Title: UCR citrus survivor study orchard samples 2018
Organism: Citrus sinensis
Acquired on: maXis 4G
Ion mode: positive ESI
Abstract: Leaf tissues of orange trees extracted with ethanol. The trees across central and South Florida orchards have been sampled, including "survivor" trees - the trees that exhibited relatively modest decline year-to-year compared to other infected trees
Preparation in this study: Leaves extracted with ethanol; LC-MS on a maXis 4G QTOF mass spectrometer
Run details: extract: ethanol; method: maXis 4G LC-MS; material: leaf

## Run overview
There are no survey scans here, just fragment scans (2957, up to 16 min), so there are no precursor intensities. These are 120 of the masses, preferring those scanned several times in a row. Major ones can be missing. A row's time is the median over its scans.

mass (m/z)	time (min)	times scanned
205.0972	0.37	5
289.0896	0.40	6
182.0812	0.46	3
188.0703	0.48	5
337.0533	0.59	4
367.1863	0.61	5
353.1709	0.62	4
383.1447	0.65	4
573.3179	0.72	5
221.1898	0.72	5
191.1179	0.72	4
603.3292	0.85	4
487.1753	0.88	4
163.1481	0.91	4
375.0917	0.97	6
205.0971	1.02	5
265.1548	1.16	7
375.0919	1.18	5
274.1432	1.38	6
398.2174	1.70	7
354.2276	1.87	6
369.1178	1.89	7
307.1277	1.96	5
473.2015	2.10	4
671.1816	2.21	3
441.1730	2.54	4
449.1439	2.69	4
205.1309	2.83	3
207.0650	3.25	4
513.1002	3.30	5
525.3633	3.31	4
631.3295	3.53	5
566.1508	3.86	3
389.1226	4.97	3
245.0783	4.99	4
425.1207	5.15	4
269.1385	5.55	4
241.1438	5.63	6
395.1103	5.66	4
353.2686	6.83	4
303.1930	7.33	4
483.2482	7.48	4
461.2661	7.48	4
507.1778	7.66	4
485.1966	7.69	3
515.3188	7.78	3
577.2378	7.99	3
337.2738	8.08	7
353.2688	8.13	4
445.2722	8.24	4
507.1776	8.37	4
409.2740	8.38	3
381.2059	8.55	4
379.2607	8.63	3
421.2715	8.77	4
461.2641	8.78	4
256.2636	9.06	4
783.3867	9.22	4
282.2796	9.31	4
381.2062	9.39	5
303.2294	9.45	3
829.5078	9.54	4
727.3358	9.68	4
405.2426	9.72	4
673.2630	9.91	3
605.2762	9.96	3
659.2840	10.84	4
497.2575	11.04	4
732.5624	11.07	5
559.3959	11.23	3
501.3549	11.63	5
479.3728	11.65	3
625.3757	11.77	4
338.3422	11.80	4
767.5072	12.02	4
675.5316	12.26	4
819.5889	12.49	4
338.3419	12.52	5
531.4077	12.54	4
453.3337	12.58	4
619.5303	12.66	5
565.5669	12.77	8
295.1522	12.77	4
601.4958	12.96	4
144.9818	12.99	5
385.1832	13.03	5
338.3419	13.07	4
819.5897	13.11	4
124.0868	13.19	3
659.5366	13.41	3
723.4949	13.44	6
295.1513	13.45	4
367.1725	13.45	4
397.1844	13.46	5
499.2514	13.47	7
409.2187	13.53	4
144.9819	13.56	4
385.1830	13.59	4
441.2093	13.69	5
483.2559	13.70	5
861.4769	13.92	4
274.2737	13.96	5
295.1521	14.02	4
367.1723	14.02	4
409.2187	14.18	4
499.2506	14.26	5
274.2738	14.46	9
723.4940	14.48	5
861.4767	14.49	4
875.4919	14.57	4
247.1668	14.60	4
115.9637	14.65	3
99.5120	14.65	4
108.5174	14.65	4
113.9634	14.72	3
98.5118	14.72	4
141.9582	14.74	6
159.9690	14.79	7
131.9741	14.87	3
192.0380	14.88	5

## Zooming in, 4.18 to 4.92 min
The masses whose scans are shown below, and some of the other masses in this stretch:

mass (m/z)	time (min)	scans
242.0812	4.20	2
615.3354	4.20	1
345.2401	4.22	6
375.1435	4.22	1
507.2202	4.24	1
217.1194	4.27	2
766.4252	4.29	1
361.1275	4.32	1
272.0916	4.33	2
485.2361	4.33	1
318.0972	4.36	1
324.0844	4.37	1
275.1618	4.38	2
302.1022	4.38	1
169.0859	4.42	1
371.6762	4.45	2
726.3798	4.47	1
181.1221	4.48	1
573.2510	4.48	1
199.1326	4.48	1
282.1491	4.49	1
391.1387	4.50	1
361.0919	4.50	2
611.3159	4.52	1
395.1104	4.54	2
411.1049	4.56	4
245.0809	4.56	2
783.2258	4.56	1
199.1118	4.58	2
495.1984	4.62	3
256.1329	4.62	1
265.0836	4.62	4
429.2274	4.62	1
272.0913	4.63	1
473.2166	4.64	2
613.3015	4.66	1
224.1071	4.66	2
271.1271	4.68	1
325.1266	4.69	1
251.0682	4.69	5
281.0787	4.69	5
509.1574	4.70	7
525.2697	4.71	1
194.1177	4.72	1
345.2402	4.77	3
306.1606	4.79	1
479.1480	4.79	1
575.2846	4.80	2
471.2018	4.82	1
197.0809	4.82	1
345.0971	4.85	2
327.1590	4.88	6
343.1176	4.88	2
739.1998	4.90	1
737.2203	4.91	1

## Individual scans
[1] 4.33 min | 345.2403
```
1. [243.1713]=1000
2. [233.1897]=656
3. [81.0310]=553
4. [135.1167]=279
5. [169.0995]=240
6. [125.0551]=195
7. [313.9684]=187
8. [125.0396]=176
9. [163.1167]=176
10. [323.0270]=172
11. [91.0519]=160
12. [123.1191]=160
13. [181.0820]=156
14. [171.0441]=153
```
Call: Best ion formula, uncertain: C20H34NaO3+.

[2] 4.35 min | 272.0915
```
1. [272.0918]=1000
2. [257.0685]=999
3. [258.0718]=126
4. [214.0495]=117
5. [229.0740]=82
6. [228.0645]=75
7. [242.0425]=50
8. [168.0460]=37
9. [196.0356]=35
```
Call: Likely formula C15H13NO4 ([M+H]+, ion C15H14NO4+). A better scan would help confirm this. Confidence 0.76.
Peak assignments:
  214.0495 C12H8NO3+ loss of C3H6O
  228.0645 C13H10NO3+ loss of C2H4O
  257.0685 C14H11NO4+•
  272.0918 C15H14NO4+ precursor

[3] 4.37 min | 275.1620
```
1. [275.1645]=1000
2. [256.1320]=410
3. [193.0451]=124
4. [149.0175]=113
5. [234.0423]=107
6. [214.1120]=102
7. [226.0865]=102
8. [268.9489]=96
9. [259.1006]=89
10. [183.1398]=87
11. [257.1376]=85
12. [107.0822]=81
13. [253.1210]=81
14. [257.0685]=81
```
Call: Unknown.

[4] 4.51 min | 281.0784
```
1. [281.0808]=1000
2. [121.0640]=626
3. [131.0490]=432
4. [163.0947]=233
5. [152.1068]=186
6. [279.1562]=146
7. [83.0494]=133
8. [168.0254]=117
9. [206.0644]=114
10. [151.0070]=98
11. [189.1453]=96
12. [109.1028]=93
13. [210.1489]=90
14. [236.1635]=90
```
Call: Fragments with one fitting formula: 152.1068 C9H14NO+, 83.0494 C5H7O+.

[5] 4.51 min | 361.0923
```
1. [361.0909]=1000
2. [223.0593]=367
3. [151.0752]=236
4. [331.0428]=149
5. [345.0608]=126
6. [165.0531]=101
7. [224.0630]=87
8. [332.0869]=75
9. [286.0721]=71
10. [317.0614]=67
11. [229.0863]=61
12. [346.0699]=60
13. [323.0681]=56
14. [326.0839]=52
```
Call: Best ion formula, uncertain: C18H17O8+.

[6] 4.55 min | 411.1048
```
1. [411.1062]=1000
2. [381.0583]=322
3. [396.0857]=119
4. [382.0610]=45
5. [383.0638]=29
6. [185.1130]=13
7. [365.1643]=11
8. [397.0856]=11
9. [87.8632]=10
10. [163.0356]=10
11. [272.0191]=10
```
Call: Likely formula C20H20O8 ([M+Na]+, ion C20H20NaO8+). A better scan would help confirm this. Confidence 0.79.
Peak assignments:
  381.0583 C18H14NaO8+ loss of C2H6
  411.1062 C20H20NaO8+ precursor
Ranked candidates for C20H20O8 [M+Na]+:
  Myricetin 3,7,3',4',5'-O-Methylether, COc1cc(O)c2c(=O)c(OC)c(-c3cc(OC)c(OC)c(OC)c3)oc2c1 (0.06)
  Artemetin, COc1ccc(-c2oc3cc(OC)c(OC)c(O)c3c(=O)c2OC)cc1OC (0.06)
  not listed (0.88)

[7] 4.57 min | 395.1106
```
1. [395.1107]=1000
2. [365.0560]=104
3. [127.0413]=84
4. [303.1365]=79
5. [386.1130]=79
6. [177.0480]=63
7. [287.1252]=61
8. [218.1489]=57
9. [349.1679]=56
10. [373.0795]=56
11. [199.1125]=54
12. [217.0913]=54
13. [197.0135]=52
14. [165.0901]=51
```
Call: Best ion formula, uncertain: C20H20NaO7+. A better scan would help confirm this.

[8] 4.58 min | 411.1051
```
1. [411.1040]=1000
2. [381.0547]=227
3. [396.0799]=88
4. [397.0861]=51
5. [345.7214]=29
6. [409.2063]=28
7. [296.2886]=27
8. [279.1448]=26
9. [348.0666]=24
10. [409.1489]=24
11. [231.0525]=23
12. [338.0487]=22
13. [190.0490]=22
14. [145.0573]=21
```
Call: Composition C20H20NaO8+; not identified further. A better scan would help confirm this.

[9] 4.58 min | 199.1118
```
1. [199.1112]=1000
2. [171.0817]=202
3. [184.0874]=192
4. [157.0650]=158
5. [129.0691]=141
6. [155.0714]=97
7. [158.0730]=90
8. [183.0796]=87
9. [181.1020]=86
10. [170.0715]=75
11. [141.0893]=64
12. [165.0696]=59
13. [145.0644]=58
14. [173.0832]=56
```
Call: Best ion formula, uncertain: C14H15O+.

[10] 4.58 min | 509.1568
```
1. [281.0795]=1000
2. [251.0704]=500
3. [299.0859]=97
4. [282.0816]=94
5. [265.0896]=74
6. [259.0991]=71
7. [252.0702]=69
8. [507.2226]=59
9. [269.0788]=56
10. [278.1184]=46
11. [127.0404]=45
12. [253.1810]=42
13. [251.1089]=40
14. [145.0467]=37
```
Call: Best ion formula, uncertain: C29H26NaO7+. Another ion of the same compound would help confirm this. Confidence 0.56.
Peak assignments:
  251.0704 C16H11O3+
  281.0795 C17H13O4+

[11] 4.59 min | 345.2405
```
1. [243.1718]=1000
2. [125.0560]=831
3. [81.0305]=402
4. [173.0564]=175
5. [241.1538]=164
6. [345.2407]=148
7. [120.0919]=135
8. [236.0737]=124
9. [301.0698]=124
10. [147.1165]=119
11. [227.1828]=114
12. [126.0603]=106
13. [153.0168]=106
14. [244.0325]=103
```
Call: Best ion formula, uncertain: C20H34NaO3+. A better scan would help confirm this. Confidence 0.81.
Peak assignments:
  81.0305 C3H6NaO+
  125.0560 C5H10NaO2+
  147.1165 C11H15+ loss of C9H19NaO3
  173.0564 C9H10NaO2+ loss of C11H24O
  243.1718 C15H24NaO+ loss of C5H10O2
  345.2407 C20H34NaO3+ precursor

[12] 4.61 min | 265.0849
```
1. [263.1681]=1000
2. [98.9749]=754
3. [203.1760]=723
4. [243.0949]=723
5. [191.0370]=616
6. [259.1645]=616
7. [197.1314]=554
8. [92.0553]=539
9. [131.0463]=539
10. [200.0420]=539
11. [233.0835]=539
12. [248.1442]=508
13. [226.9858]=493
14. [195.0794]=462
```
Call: Best ion formula, uncertain: C15H14NaO3+. Another ion of the same compound would help confirm this.

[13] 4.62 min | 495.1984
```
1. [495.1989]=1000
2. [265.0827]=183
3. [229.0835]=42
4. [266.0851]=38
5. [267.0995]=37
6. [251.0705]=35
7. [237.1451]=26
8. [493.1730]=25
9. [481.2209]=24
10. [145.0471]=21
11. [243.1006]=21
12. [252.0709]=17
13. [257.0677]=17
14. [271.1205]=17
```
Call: Best ion formula, uncertain: C26H32NaO8+. A better scan would help confirm this. Confidence 0.80.
Peak assignments:
  145.0471 C4H10NaO4+
  229.0835 C12H14NaO3+
  237.1451 C12H22NaO3+
  243.1006 C15H15O3+
  251.0705 C16H11O3+
  265.0827 C15H14NaO3+
  495.1989 C26H32NaO8+ precursor

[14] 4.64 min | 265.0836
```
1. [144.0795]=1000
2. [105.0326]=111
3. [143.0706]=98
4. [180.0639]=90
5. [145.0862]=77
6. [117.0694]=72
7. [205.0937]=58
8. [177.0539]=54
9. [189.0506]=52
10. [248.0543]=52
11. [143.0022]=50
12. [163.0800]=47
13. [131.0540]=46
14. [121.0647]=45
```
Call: Composition C15H14NaO3+; not identified further. Another ion of the same compound would help confirm this.

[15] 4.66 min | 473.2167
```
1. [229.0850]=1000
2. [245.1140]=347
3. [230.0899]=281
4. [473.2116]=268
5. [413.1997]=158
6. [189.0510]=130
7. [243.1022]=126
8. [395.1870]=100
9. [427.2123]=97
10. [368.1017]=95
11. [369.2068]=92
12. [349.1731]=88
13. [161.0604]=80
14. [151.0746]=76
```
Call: Composition C26H33O8+; not identified further. A better scan would help confirm this.

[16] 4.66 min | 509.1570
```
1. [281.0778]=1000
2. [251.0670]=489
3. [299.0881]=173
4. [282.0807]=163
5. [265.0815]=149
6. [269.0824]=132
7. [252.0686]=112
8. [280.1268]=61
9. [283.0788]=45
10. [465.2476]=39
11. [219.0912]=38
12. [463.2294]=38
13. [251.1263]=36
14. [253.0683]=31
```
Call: Likely formula C29H26O7 ([M+Na]+, ion C29H26NaO7+). A better scan would help confirm this. Confidence 0.81.
Peak assignments:
  251.0670 C14H12NaO3+
  265.0815 C15H14NaO3+
  281.0778 C15H14NaO4+
  283.0788 C11H16NaO7+
  299.0881 C15H16NaO5+

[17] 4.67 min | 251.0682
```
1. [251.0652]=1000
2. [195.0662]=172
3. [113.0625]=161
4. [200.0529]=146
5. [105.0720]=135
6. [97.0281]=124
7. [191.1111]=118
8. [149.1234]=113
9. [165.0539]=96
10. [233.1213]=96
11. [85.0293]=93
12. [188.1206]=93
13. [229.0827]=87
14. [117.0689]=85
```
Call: Fragments with one fitting formula: 117.0689 C9H9+, 97.0281 C5H5O2+.

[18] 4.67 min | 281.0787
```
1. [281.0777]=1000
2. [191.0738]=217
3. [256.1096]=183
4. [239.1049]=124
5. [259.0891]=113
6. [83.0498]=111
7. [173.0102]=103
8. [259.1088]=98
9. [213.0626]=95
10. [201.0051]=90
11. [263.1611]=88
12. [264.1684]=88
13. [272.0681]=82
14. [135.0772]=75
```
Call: Best ion formula, uncertain: C15H14NaO4+. A better scan would help confirm this.

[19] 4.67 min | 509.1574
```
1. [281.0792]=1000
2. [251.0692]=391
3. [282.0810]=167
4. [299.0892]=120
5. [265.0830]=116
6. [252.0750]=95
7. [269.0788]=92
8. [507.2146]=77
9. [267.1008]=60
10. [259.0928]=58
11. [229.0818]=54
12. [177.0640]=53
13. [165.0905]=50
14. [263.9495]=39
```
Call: Likely metal adduct ion. Confidence 0.57.

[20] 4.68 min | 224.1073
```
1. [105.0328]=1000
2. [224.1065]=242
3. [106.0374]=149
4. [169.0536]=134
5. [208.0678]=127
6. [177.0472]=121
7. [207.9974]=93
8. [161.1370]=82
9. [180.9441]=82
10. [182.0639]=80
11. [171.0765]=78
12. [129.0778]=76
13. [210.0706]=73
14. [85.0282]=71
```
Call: Composition C15H14NO+; not identified further. A better scan would help confirm this. Confidence 0.98.
Peak assignments:
  105.0328 C7H5O+ loss of C8H9N
  224.1065 C15H14NO+ precursor

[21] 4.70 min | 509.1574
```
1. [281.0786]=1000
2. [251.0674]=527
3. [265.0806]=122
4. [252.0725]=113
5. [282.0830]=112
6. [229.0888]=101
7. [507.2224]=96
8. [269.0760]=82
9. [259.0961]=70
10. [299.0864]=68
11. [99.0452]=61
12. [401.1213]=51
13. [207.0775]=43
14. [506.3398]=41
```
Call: Likely formula C29H26O7 ([M+Na]+, ion C29H26NaO7+). A better scan would help confirm this. Confidence 0.85.
Peak assignments:
  207.0775 C13H12NaO+
  251.0674 C14H12NaO3+
  259.0961 C15H15O4+

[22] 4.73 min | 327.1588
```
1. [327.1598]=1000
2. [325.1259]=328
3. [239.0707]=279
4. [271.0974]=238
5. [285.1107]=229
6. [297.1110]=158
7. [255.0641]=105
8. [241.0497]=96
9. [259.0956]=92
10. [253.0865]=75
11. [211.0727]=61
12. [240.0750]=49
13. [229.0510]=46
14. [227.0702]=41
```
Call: Best ion formula, uncertain: C20H23O4+. A better scan would help confirm this.

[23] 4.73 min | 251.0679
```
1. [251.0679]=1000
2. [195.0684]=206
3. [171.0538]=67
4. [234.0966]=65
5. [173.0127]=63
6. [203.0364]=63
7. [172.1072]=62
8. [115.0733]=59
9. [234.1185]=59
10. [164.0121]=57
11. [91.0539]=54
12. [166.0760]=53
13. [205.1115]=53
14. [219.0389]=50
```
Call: Fragments with one fitting formula: 172.1072 C7H14N3O2+, 91.0539 C7H7+. Commonly read as 91.0539 (benzyl or tropylium), though other structures fit.

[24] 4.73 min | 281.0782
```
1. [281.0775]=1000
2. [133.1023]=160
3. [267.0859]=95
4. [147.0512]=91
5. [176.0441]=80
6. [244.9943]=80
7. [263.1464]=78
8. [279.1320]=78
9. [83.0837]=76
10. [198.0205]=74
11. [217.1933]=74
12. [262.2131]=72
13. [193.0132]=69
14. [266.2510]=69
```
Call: Best ion formula, uncertain: C15H14NaO4+. Possibly formed in the source.

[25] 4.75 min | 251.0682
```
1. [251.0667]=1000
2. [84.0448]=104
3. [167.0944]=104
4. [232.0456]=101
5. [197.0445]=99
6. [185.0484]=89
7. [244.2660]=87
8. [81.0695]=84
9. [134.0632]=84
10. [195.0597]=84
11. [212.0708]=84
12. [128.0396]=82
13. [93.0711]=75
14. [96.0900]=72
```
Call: Composition C14H12NaO3+; not identified further. Another ion of the same compound would help confirm this.

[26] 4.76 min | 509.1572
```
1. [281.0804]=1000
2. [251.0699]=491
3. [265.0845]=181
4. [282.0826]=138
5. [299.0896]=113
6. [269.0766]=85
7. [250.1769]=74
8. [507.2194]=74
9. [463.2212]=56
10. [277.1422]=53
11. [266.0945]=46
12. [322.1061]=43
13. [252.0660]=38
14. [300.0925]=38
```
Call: Likely formula C29H26O7 ([M+Na]+, ion C29H26NaO7+). A better scan would help confirm this. Confidence 0.86.
Peak assignments:
  251.0699 C16H11O3+
  265.0845 C17H13O3+
  269.0766 C14H14NaO4+
  281.0804 C17H13O4+
  299.0896 C17H15O5+

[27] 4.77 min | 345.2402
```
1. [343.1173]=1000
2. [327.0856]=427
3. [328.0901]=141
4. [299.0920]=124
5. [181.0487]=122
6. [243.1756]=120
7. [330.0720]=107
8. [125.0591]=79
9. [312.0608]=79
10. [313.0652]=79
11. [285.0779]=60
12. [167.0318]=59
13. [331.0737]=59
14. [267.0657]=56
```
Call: Composition C20H34NaO3+; not identified further. A better scan would help confirm this. Much of the strong signal is not assigned to this ion.

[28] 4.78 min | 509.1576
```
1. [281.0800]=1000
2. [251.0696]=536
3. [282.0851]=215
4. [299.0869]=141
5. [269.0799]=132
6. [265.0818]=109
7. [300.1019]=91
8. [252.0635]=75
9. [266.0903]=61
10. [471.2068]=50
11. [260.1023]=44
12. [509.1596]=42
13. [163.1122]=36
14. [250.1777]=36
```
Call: Likely Limonin, CC1(C)OC2CC(=O)OCC23C1CC(=O)C1(C)C3CCC2(C)C(c3ccoc3)OC(=O)C3OC321 or a close isomer (C26H30O8, [M+K]+). Another ion of the same compound would help confirm this. Confidence 0.74.
Peak assignments:
  251.0696 C16H11O3+
  265.0818 C12H18KO4+
  269.0799 C16H13O4+
  281.0800 C17H13O4+
  299.0869 C12H20KO6+
  509.1596 C26H30KO8+ precursor

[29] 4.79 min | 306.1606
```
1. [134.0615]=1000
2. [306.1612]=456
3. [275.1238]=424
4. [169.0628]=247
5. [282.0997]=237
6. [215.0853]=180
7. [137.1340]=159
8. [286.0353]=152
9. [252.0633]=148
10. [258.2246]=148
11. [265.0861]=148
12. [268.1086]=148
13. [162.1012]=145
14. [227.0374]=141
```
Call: Best ion formula, uncertain: C19H20N3O+. A better scan would help confirm this. Much of the strong signal is not assigned to this ion.

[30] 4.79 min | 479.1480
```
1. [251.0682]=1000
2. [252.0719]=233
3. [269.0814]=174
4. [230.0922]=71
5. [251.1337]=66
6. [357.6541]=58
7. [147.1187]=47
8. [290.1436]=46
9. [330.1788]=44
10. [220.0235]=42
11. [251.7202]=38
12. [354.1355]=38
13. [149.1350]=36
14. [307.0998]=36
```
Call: Best ion formula, uncertain: C28H24NaO6+. A better scan would help confirm this. Confidence 0.69.
Peak assignments:
  251.0682 C14H12NaO3+

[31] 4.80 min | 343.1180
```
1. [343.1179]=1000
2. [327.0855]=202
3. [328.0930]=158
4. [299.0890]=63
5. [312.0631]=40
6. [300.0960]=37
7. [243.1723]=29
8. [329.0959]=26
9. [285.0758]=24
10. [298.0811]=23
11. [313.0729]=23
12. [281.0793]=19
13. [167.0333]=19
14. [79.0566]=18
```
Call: Likely COc1cc(OC)c2c(=O)cc(-c3ccc(OC)c(OC)c3)oc2c1 or a close isomer (C19H18O6, [M+H]+). Confidence 0.79. Class: Flavonoids.
Peak assignments:
  167.0333 C8H7O4+ loss of C11H12O2
  281.0793 C17H13O4+ loss of C2H6O2
  285.0758 C16H13O5+ loss of C3H6O
  299.0890 C17H15O5+ loss of C2H4O
  327.0855 C18H15O6+ loss of CH4
  328.0930 C18H16O6+•
  343.1179 C19H19O6+ precursor
Ranked candidates for C19H18O6 [M+H]+:
  COc1cc(OC)c2c(=O)cc(-c3ccc(OC)c(OC)c3)oc2c1 (0.43)
  not listed (0.57)

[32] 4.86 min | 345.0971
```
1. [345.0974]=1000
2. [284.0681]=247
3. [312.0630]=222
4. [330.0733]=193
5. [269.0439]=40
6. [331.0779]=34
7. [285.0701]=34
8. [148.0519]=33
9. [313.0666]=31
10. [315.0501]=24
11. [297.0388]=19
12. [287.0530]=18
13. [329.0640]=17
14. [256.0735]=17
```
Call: Likely formula C18H16O7 ([M+H]+, ion C18H17O7+). Confidence 1.00. Class: Flavonoids.
Peak assignments:
  148.0519 C9H8O2+•
  269.0439 C15H9O5+ loss of C3H8O2
  284.0681 C16H12O5+•
  287.0530 C15H11O6+ loss of C3H6O
  297.0388 C16H9O6+
  312.0630 C17H12O6+•
  315.0501 C16H11O7+ loss of C2H6
  329.0640 C17H13O7+ loss of CH4
  330.0733 C17H14O7+•
  345.0974 C18H17O7+ precursor
Ranked candidates for C18H16O7 [M+H]+:
  Cirsilineol, COc1cc(-c2cc(=O)c3c(O)c(OC)c(OC)cc3o2)ccc1O (0.50)
  Eupatorin, COc1ccc(-c2cc(=O)c3c(O)c(OC)c(OC)cc3o2)cc1O (0.31)
  not listed (0.19)

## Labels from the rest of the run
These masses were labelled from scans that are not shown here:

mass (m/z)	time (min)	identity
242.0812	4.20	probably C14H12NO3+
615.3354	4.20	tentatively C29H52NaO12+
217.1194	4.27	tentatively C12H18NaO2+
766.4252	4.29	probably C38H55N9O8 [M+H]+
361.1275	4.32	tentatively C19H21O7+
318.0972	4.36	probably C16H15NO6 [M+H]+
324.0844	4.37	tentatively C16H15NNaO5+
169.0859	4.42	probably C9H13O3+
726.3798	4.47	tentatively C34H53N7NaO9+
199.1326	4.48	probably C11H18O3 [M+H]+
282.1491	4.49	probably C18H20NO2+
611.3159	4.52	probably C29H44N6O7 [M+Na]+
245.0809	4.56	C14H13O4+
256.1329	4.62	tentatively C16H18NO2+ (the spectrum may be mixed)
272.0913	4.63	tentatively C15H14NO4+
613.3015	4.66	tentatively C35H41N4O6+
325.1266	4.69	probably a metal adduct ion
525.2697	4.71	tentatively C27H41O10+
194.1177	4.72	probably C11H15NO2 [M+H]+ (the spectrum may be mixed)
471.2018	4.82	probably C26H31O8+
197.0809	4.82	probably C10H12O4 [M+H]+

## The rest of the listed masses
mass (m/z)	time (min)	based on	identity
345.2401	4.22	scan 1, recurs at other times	tentatively C20H34NaO3+ (perhaps background, or a peak's tail)
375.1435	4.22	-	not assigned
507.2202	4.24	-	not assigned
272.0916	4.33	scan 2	probably C15H13NO4 [M+H]+
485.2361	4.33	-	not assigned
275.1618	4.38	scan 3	not assigned
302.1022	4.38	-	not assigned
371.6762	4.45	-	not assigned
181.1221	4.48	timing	probably [M+H-H2O]+ of the molecule that gives 199.1326 (C11H18O3)
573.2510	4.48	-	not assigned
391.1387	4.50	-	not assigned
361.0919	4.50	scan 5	tentatively C18H17O8+
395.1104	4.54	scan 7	tentatively C20H20NaO7+
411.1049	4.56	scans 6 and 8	probably C20H20O8 [M+Na]+
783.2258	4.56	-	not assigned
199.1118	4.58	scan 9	tentatively C14H15O+
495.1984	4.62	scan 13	tentatively C26H32NaO8+
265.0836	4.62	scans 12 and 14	tentatively C15H14NaO3+
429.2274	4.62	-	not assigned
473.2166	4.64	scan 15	probably C26H33O8+
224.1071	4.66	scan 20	probably C15H14NO+
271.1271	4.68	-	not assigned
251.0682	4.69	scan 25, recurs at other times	probably C14H12NaO3+ (perhaps background, or a peak's tail)
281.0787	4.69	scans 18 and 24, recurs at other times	tentatively C15H14NaO4+ (perhaps background, or a peak's tail)
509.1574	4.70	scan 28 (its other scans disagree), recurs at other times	likely Limonin or an isomer, C26H30O8 [M+K]+ (perhaps background, or a peak's tail)
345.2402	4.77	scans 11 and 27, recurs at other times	tentatively C20H34NaO3+ (perhaps background, or a peak's tail)
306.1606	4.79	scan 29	tentatively C19H20N3O+ (the spectrum may be mixed)
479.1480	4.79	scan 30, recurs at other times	tentatively C28H24NaO6+ (perhaps background, or a peak's tail)
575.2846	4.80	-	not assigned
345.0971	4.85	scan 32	probably C18H16O7 [M+H]+
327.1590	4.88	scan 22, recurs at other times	tentatively C20H23O4+ (perhaps background, or a peak's tail)
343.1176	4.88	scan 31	likely COc1cc(OC)c2c(=O)cc(-c3ccc(OC)c(OC)c3)oc2c1 or an isomer, C19H18O6 [M+H]+
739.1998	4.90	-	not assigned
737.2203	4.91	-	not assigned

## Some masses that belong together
- At 4.48 min, 2 masses probably come from one molecule, C11H18O3: 199.1326 [M+H]+ and 181.1221 [M+H-H2O]+.